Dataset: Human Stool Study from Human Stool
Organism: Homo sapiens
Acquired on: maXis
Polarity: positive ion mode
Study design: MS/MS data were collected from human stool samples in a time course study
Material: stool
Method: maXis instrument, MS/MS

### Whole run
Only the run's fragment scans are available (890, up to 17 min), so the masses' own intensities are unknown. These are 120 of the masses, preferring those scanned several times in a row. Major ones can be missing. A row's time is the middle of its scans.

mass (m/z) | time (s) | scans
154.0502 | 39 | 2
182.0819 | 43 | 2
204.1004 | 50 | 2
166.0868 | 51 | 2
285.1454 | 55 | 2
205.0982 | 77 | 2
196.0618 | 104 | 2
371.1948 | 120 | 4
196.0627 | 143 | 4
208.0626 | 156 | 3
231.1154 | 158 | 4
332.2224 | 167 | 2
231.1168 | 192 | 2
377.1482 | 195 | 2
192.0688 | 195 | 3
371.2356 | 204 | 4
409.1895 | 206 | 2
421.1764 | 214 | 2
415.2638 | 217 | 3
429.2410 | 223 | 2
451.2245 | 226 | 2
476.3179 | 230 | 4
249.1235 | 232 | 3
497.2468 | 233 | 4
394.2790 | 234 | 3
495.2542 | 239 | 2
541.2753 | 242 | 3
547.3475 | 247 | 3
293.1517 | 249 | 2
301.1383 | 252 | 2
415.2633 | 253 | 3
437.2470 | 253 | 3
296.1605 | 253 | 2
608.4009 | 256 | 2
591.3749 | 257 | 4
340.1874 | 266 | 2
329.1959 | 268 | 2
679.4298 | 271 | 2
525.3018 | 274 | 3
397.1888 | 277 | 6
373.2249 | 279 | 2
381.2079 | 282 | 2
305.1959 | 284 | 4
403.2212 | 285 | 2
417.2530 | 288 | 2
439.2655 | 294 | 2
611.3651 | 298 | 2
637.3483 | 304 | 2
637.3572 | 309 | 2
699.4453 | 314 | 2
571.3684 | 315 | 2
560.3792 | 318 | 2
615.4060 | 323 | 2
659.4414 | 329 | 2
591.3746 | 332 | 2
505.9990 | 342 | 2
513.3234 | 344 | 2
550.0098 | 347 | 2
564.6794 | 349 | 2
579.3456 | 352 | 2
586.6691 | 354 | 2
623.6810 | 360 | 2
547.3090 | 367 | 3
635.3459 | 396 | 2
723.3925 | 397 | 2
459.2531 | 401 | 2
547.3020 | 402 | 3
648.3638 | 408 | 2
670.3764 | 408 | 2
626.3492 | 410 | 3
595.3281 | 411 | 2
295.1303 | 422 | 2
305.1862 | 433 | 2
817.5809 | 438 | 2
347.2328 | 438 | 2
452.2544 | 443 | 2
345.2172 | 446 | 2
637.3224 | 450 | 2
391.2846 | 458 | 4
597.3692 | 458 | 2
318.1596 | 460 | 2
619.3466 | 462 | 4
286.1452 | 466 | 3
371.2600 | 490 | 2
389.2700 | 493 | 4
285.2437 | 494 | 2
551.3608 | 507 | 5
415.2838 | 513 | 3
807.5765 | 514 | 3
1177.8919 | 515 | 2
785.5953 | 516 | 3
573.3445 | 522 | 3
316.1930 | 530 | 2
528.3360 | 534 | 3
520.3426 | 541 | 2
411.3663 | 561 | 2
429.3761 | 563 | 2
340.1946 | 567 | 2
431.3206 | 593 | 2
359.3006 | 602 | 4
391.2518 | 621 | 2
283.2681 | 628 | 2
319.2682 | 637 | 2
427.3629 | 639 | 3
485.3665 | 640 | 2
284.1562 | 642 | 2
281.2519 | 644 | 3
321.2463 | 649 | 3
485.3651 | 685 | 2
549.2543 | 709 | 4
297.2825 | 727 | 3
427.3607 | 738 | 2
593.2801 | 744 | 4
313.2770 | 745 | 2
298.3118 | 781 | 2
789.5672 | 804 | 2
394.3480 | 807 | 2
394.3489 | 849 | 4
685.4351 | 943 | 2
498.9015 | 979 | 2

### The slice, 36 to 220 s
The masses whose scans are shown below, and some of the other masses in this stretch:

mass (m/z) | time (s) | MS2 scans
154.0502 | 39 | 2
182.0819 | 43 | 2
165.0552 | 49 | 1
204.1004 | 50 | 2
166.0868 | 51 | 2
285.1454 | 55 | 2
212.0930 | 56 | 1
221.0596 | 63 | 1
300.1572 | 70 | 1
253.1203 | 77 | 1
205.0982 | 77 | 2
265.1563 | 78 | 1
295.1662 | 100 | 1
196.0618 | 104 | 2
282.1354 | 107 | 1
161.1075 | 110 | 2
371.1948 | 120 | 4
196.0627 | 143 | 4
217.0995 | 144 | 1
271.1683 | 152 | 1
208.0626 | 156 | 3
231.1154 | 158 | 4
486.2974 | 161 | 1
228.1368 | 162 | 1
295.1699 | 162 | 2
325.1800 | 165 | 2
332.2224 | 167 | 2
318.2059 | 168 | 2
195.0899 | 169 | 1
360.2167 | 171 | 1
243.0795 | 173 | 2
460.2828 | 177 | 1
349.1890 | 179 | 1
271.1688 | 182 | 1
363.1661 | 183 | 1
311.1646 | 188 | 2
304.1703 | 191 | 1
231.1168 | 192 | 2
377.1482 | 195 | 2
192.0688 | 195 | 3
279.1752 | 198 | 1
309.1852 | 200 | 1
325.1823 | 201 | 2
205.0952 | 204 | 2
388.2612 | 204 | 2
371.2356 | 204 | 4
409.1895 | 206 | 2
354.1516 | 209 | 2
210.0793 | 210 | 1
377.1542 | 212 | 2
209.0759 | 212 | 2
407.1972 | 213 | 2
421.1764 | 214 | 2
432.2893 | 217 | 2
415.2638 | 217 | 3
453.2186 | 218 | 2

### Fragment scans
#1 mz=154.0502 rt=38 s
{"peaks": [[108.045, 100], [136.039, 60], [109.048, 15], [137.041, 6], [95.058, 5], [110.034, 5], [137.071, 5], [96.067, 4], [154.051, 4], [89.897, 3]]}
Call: C7H8NO3+; most likely C7H7NO3 as [M+H]+. No structure assigned. This scan alone may not settle the call. Confidence 0.85.
Peak assignments: 108.045: C6H6NO+ (loss of CH2O2); 136.039: C7H6NO2+ (loss of H2O); 154.051: C7H8NO3+ (precursor)

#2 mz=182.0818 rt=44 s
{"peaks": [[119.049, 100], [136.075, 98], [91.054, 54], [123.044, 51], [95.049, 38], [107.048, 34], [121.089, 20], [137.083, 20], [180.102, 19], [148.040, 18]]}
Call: Likely Tyrosine, NC(Cc1ccc(O)cc1)C(=O)O (C9H11NO3, [M+H]+). Confidence 0.81.
Peak assignments: 91.054: C7H7+ benzyl/tropylium; 95.049: C6H7O+ (piece *c1ccc(O)cc1); 107.048: C7H7O+ hydroxybenzyl; 119.049: C8H7O+ (loss of CH5NO2); 123.044: C7H7O2+ (loss of C2H5NO); 136.075: C8H10NO+ tyrosine immonium; 148.040: C8H6NO2+
Chance of each structure for C9H11NO3 [M+H]+: Tyrosine, NC(Cc1ccc(O)cc1)C(=O)O: 0.81; other: 0.19

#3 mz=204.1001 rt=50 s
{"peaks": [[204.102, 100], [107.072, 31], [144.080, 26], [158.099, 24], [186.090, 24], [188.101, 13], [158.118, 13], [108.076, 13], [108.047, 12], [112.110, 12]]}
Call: Ion formula probably C12H14NO2+.

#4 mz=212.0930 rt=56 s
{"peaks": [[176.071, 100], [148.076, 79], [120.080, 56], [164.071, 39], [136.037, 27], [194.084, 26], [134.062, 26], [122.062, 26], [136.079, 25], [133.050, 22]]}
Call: Ion formula probably C10H14NO4+. Confidence 0.54.
Peak assignments: 120.080: C8H10N+ (loss of C2H4O4); 122.062: C7H8NO+ (loss of C3H6O3); 133.050: C5H9O4+ (loss of C5H5N); 134.062: C8H8NO+ (loss of C2H6O3); 148.076: C9H10NO+ (loss of CH2O2 + H2O); 164.071: C9H10NO2+ (loss of CH4O2); 176.071: C10H10NO2+ (loss of 2 H2O)

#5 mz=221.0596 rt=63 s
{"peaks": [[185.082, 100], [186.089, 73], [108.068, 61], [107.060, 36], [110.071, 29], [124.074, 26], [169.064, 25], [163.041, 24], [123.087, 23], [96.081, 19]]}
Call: C10H10ClN4+; most likely C10H9ClN4 as [M+H]+. No structure assigned. This scan alone may not settle the call. Confidence 0.91.
Peak assignments: 107.060: C6H7N2+; 110.071: C5H8N3+; 185.082: C10H9N4+ (loss of HCl)
Chance of each structure for C10H9ClN4 [M+H]+: 4-N-(6-chloropyridazin-3-yl)benzene-1,4-diamine, Nc1ccc(Nc2ccc(Cl)nn2)cc1: 0.26; 4-N-(5-chloropyrimidin-2-yl)benzene-1,4-diamine, Nc1ccc(Nc2ncc(Cl)cn2)cc1: 0.04; Nc1ccc(Nc2nccc(Cl)n2)cc1 (in silico): 0.03; other: 0.67

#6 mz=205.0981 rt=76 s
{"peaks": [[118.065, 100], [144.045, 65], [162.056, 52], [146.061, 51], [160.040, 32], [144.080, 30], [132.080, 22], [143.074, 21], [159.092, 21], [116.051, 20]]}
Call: [M+H]+ of C11H12N2O2; best candidate, uncertain: Tryptophan, NC(Cc1c[nH]c2ccccc12)C(=O)O. Confidence 0.64.
Peak assignments: 116.051: C8H6N+ (loss of C3H7NO2); 118.065: C8H8N+ (loss of C3H5NO2); 132.080: C9H10N+ (loss of C2H3NO2); 144.045: C9H6NO+ (loss of C2H7NO); 144.080: C10H10N+ (loss of CH3NO2); 146.061: C9H8NO+ (loss of C2H5NO); 159.092: C10H11N2+ (loss of CH2O2); 160.040: C9H6NO2+ (loss of C2H7N); 162.056: C9H8NO2+ (loss of C2H5N)
Chance of each structure for C11H12N2O2 [M+H]+: Tryptophan, NC(Cc1c[nH]c2ccccc12)C(=O)O: 0.64; other: 0.36

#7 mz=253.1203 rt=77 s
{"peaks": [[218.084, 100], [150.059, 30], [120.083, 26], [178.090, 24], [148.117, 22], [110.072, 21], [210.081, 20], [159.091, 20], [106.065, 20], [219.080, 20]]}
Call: Ranked ion formulas (unconfirmed): C9H21N2O4S+, score 0.74. If right, neutral C9H20N2O4S, [M+H]+. Assuming C9H21N2O4S+: peaks explained: 219.080 C8H15N2O3S+, 218.084 C9H16NO3S+, 210.081 C7H16NO4S+, 178.090 C7H16NO2S+, 150.059 C5H12NO2S+, 148.117 C7H18NS+, 106.065 C7H8N+. Neutral losses: H2O + NH3 to 218.084, C2H5NO2 to 178.090.

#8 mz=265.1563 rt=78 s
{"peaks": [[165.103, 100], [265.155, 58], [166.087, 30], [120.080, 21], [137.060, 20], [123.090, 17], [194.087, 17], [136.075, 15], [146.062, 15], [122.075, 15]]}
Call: C14H21N2O3+; most likely C14H20N2O3 as [M+H]+. No structure assigned. This scan alone may not settle the call. Confidence 0.75.
Peak assignments: 120.080: C8H10N+; 123.090: C7H11N2+; 136.075: C8H10NO+; 137.060: C8H9O2+; 146.062: C9H8NO+; 165.103: C9H13N2O+; 166.087: C9H12NO2+ (loss of C5H9NO); 265.155: C14H21N2O3+ (precursor)
Chance of each structure for C14H20N2O3 [M+H]+: Phenylalanylvaline, CC(C)C(NC(=O)C(N)Cc1ccccc1)C(=O)O: 0.25; other: 0.75

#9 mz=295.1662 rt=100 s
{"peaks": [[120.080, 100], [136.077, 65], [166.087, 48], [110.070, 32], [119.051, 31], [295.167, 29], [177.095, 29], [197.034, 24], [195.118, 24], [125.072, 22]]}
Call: [M+H]+ of C15H22N2O4; a weak lead is H-Tyr-Leu-OH, CC(C)CC(NC(=O)C(N)Cc1ccc(O)cc1)C(=O)O or something close to it. Confidence 0.66. Class: Carboxylic acids and derivatives. This scan alone may not settle the call.
Peak assignments: 119.051: C8H7O+; 120.080: C8H10N+; 125.072: C6H9N2O+; 136.077: C8H10NO+; 166.087: C9H12NO2+; 295.167: C15H23N2O4+ (precursor)
Chance of each structure for C15H22N2O4 [M+H]+: H-Tyr-Leu-OH, CC(C)CC(NC(=O)C(N)Cc1ccc(O)cc1)C(=O)O: 0.05; H-Tyr-Ile-OH, CCC(C)C(NC(=O)C(N)Cc1ccc(O)cc1)C(=O)O: 0.05; other: 0.90

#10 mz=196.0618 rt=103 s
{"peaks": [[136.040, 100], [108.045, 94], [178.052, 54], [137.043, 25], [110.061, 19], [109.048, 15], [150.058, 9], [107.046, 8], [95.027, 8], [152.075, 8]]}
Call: Likely N-Acetyl Mesalazine, CC(=O)Nc1ccc(O)c(C(=O)O)c1 (C9H9NO4, [M+H]+). This scan alone may not settle the call. Confidence 0.86.
Peak assignments: 108.045: C6H6NO+ (loss of C3H4O3); 110.061: C6H8NO+ (loss of C3H2O3); 136.040: C7H6NO2+ (loss of C2H4O2); 178.052: C9H8NO3+ (loss of H2O)
Chance of each structure for C9H9NO4 [M+H]+: N-Acetyl Mesalazine, CC(=O)Nc1ccc(O)c(C(=O)O)c1: 0.86; other: 0.14

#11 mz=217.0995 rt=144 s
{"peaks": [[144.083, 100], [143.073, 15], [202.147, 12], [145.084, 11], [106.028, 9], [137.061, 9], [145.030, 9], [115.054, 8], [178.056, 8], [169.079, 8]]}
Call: Ranked ion formulas (unconfirmed): C12H13N2O2+, score 0.14.

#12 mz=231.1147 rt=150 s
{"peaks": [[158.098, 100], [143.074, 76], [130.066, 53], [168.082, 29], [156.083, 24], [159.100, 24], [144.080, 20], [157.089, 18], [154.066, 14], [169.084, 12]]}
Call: Likely Tetrahydroharman-3-carboxylic acid, CC1NC(C(=O)O)Cc2c1[nH]c1ccccc21 (C13H14N2O2, [M+H]+). Confidence 0.80. Class: Harmala alkaloids.
Peak assignments: 130.066: C9H8N+ indolylmethyl (quinolinium); 144.080: C10H10N+ (loss of C3H5NO2); 154.066: C11H8N+ (loss of C2H7NO2); 158.098: C11H12N+ (loss of C2H3NO2); 168.082: C12H10N+ (loss of CH5NO2)
Chance of each structure for C13H14N2O2 [M+H]+: Tetrahydroharman-3-carboxylic acid, CC1NC(C(=O)O)Cc2c1[nH]c1ccccc21: 0.80; other: 0.20

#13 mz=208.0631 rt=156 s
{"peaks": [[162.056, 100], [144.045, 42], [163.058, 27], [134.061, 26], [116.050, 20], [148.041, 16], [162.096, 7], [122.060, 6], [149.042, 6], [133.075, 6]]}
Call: Ion formula probably C7H14NO4S+. The call may need more than this one scan.

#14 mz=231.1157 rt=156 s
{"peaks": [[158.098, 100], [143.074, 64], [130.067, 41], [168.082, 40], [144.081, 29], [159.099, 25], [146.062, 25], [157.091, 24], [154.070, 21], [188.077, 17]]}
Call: Unknown.

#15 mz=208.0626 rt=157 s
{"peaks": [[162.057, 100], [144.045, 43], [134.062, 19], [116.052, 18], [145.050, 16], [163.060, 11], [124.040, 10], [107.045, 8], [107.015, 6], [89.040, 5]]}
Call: Ranked ion formulas (unconfirmed): C10H10NO4+, score 0.41. Neutral losses: CH2O2 to 162.057, CH2O2 + H2O to 144.045, C2H2O3 to 134.062.

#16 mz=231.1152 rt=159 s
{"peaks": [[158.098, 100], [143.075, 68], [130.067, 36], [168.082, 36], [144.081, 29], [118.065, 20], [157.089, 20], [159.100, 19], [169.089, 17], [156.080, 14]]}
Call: Likely Tetrahydroharman-3-carboxylic acid, CC1NC(C(=O)O)Cc2c1[nH]c1ccccc21 (C13H14N2O2, [M+H]+). Confidence 0.84. Class: Harmala alkaloids.
Peak assignments: 118.065: C8H8N+; 130.067: C9H8N+ indolylmethyl (quinolinium); 144.081: C10H10N+ (loss of C3H5NO2); 156.080: C11H10N+ (loss of C2H5NO2); 158.098: C11H12N+ (loss of C2H3NO2); 168.082: C12H10N+ (loss of CH5NO2)
Chance of each structure for C13H14N2O2 [M+H]+: Tetrahydroharman-3-carboxylic acid, CC1NC(C(=O)O)Cc2c1[nH]c1ccccc21: 0.84; other: 0.16

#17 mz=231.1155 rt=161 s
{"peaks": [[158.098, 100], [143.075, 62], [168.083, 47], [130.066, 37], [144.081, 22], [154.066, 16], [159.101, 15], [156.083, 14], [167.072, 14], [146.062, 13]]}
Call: Likely Tetrahydroharman-3-carboxylic acid, CC1NC(C(=O)O)Cc2c1[nH]c1ccccc21 (C13H14N2O2, [M+H]+). Confidence 0.83. Class: Harmala alkaloids.
Peak assignments: 130.066: C9H8N+ indolylmethyl (quinolinium); 146.062: C9H8NO+ (loss of C4H7NO); 154.066: C11H8N+ (loss of C2H7NO2); 158.098: C11H12N+ (loss of C2H3NO2)
Chance of each structure for C13H14N2O2 [M+H]+: Tetrahydroharman-3-carboxylic acid, CC1NC(C(=O)O)Cc2c1[nH]c1ccccc21: 0.83; other: 0.17

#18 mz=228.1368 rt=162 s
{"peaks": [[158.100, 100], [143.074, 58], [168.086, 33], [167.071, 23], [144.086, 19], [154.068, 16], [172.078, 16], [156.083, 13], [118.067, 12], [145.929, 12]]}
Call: Ion formula probably C15H18NO+. Some main peaks are unassigned, so the spectrum may be mixed.

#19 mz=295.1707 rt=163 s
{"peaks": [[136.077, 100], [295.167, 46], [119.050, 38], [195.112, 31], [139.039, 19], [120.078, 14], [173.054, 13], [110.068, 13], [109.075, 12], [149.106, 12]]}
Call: Not annotated.

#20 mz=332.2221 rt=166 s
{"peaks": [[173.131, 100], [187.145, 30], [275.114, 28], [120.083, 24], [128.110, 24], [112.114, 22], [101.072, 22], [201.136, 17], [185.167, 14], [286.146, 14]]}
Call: Fragments with one fitting formula: 112.114 C7H14N+, 101.072 C4H9N2O+.

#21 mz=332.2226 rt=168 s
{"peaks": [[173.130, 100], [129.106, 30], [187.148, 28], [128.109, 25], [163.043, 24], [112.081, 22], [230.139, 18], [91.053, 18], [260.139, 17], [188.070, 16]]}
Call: Unknown.

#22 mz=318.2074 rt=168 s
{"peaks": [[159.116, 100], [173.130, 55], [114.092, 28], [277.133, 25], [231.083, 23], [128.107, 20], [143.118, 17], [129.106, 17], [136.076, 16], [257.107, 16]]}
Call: Ion formula probably C19H28NO3+. Some main peaks are unassigned, so the spectrum may be mixed.

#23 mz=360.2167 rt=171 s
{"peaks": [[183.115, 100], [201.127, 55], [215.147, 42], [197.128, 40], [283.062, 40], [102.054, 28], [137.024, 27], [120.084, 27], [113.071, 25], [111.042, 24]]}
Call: Fragments with one fitting formula: 102.054 C4H8NO2+.

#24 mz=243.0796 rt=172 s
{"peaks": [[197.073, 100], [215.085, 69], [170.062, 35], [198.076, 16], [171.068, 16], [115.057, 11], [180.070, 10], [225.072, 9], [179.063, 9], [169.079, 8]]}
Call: Likely calcium adduct ion: CaC10H16N2ONa+. Confidence 0.69.

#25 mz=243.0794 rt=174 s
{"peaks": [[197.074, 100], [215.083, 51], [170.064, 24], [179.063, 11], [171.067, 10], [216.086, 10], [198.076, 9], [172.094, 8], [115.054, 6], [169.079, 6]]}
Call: Likely calcium adduct ion: CaC10H16N2ONa+. Confidence 0.69.

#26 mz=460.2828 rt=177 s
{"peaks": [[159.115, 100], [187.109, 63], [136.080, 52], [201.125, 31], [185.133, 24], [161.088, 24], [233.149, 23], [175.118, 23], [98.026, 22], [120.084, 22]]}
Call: Not annotated.

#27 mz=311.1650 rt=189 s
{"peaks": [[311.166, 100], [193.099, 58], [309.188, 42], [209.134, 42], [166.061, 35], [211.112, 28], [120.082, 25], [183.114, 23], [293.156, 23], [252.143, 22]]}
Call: Neutral losses: H2O to 293.156.

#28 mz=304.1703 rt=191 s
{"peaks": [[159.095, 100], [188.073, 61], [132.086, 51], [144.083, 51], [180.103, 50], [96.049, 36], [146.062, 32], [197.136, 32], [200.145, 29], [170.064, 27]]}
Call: Ranked ion formulas (unconfirmed): C13H26N3O3S+, score 0.38.

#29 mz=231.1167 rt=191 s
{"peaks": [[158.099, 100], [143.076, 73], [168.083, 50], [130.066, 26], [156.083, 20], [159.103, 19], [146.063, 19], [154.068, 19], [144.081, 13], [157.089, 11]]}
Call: Ranked ion formulas (unconfirmed): C10H19N2O2S+, score 0.38.

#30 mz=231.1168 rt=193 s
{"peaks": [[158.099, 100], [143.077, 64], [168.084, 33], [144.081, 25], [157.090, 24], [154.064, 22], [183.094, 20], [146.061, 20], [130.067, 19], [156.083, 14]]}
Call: Ranked ion formulas (unconfirmed): C10H19N2O2S+, score 0.81. Assuming C10H19N2O2S+: peaks explained: 183.094 C9H15N2S+, 168.084 C9H14NS+, 158.099 C8H16NS+, 156.083 C8H14NS+.

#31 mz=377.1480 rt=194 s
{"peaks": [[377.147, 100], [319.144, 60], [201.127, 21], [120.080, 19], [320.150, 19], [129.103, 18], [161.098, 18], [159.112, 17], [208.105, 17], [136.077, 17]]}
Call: Likely Riboflavin, Cc1cc2nc3c(=O)[nH]c(=O)nc-3n(CC(O)C(O)C(O)CO)c2cc1C or a close isomer (C17H20N4O6, [M+H]+). This scan alone may not settle the call. Confidence 0.77.
Peak assignments: 120.080: C8H10N+; 129.103: C6H13N2O+; 136.077: C8H10NO+; 159.112: C7H15N2O2+; 161.098: C11H13O+; 201.127: C14H17O+; 319.144: C15H19N4O4+ (loss of C2H2O2); 377.147: C17H21N4O6+ (precursor)
Chance of each structure for C17H20N4O6 [M+H]+: Riboflavin, Cc1cc2nc3c(=O)[nH]c(=O)nc-3n(CC(O)C(O)C(O)CO)c2cc1C: 0.40; Cc1ccc2c(nc3c(=O)[nH]c(=O)nc-3n2CC(O)C(O)C(O)CO)c1C: 0.06; other: 0.54

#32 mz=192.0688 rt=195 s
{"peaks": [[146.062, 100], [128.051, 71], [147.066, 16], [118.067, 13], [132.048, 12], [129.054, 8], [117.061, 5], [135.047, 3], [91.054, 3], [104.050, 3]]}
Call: [M+H]+ of C7H13NO3S; best candidate, uncertain: N-acetyl-dl-methionine, CSCCC(NC(C)=O)C(=O)O. Confidence 0.51. Class: Carboxylic acids and derivatives.
Peak assignments: 118.067: C5H12NS+ (loss of C2H2O3); 128.051: C6H10NS+ (loss of CH2O2 + H2O); 132.048: C5H10NOS+ (loss of C2H4O2); 146.062: C6H12NOS+ (loss of CH2O2)
Chance of each structure for C7H13NO3S [M+H]+: N-acetyl-dl-methionine, CSCCC(NC(C)=O)C(=O)O: 0.51; CC(=O)CNC(CCS)C(=O)O: 0.05; other: 0.44

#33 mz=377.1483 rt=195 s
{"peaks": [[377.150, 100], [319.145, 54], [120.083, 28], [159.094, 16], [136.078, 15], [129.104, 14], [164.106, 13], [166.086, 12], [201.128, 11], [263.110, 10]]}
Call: Ion formula probably C17H21N4O6+. This scan alone may not settle the call.

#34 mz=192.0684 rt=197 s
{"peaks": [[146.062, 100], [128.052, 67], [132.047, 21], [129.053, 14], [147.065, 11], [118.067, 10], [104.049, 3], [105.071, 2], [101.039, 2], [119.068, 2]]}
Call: [M+H]+ of C7H13NO3S; best candidate, uncertain: N-acetyl-dl-methionine, CSCCC(NC(C)=O)C(=O)O. Confidence 0.52. Class: Carboxylic acids and derivatives.
Peak assignments: 118.067: C5H12NS+ (loss of C2H2O3); 128.052: C6H10NS+ (loss of CH2O2 + H2O); 132.047: C5H10NOS+ (loss of C2H4O2); 146.062: C6H12NOS+ (loss of CH2O2)
Chance of each structure for C7H13NO3S [M+H]+: N-acetyl-dl-methionine, CSCCC(NC(C)=O)C(=O)O: 0.52; CC(=O)CNC(CCS)C(=O)O: 0.05; other: 0.43

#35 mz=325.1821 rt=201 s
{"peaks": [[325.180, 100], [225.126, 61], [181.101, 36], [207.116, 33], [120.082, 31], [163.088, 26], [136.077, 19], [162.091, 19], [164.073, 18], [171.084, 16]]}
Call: Unknown.

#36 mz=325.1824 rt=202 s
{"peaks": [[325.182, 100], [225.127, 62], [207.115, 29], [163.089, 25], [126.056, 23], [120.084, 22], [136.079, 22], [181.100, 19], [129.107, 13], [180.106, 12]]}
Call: Unknown.

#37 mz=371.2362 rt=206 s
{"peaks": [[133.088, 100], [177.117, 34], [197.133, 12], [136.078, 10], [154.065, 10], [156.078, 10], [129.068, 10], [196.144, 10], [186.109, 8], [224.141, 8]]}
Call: Ranked ion formulas (unconfirmed): C19H35N2O3S+, score 0.12.

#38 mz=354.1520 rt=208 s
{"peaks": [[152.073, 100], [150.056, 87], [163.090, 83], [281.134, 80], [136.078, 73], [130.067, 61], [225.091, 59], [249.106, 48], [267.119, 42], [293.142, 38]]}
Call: Not annotated.

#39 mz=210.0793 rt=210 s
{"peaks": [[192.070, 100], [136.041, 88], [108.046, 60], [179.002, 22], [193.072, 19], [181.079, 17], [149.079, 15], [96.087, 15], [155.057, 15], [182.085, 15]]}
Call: Ion formula probably C7H16NO4S+. Confidence 0.56.
Peak assignments: 108.046: C6H6NO+; 136.041: C4H10NO2S+ (loss of C3H6O2); 182.085: C6H16NO3S+ (loss of CO); 192.070: C7H14NO3S+ (loss of H2O)

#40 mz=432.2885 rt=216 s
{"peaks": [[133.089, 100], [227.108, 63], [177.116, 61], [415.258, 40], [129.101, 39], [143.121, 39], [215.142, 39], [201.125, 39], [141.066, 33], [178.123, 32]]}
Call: Ranked ion formulas (unconfirmed): C21H42N3O4S+, score 0.62. If right, neutral C21H41N3O4S, [M+H]+. Assuming C21H42N3O4S+: fragments: 215.142 C15H19O+, 201.125 C9H17N2O3+, 178.123 C11H16NO+, 141.066 C6H9N2O2+.

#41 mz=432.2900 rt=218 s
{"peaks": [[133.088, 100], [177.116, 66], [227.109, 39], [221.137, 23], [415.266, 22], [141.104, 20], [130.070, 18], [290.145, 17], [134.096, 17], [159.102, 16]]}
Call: Ranked ion formulas (unconfirmed): C21H42N3O4S+, score 0.48. Neutral losses: NH3 to 415.266. Fragments with one fitting formula: 141.104 C7H13N2O+.

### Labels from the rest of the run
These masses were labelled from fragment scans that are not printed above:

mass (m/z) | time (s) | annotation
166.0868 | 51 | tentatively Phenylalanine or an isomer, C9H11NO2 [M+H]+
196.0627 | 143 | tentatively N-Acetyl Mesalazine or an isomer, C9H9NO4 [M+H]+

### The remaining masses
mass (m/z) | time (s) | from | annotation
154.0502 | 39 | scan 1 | probably C7H7NO3 [M+H]+
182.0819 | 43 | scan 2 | likely Tyrosine, C9H11NO3 [M+H]+
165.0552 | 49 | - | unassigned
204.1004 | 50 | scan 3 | tentatively C12H14NO2+
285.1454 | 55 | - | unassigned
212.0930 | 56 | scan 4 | tentatively C10H14NO4+
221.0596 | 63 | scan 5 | probably C10H9ClN4 [M+H]+
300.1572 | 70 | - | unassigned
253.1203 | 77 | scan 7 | unassigned
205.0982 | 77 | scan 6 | tentatively Tryptophan, C11H12N2O2 [M+H]+
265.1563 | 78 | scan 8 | probably C14H20N2O3 [M+H]+
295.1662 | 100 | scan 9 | tentatively H-Tyr-Leu-OH or an isomer, C15H22N2O4 [M+H]+
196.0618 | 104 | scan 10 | likely N-Acetyl Mesalazine, C9H9NO4 [M+H]+
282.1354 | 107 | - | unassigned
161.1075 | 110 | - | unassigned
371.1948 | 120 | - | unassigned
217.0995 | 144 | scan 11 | unassigned
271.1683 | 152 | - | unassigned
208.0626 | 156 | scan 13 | tentatively C7H14NO4S+
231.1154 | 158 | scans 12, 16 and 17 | likely Tetrahydroharman-3-carboxylic acid, C13H14N2O2 [M+H]+
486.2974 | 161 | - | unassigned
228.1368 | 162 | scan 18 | tentatively C15H18NO+ (the spectrum may be mixed)
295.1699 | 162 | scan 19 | unassigned
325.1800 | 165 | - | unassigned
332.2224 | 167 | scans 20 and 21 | unassigned
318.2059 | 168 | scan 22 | tentatively C19H28NO3+ (the spectrum may be mixed)
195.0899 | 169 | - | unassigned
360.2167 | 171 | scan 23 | unassigned
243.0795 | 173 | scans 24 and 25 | probably a calcium adduct ion
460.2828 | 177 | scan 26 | unassigned
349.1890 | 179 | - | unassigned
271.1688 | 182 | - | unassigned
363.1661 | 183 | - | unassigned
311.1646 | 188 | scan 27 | unassigned
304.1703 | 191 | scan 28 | unassigned
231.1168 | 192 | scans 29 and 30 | unassigned
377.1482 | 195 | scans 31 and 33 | likely Riboflavin or an isomer, C17H20N4O6 [M+H]+
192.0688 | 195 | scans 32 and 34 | tentatively N-acetyl-dl-methionine, C7H13NO3S [M+H]+
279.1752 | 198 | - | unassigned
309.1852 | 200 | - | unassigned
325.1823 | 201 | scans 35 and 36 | unassigned
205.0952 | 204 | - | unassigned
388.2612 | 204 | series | probably an ethoxylated polymer, one of a series 44.026 Da apart in neutral mass
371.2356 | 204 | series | probably an ethoxylated polymer, one of a series 44.026 Da apart in neutral mass
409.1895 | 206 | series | probably an ethoxylated polymer, one of a series 44.026 Da apart in neutral mass
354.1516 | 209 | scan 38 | unassigned
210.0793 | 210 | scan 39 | tentatively C7H16NO4S+
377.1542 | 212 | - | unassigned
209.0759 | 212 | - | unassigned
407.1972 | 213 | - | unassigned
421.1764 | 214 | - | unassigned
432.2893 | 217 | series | probably an ethoxylated polymer, one of a series 44.026 Da apart in neutral mass
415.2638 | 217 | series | probably an ethoxylated polymer, one of a series 44.026 Da apart in neutral mass
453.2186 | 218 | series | probably an ethoxylated polymer, one of a series 44.026 Da apart in neutral mass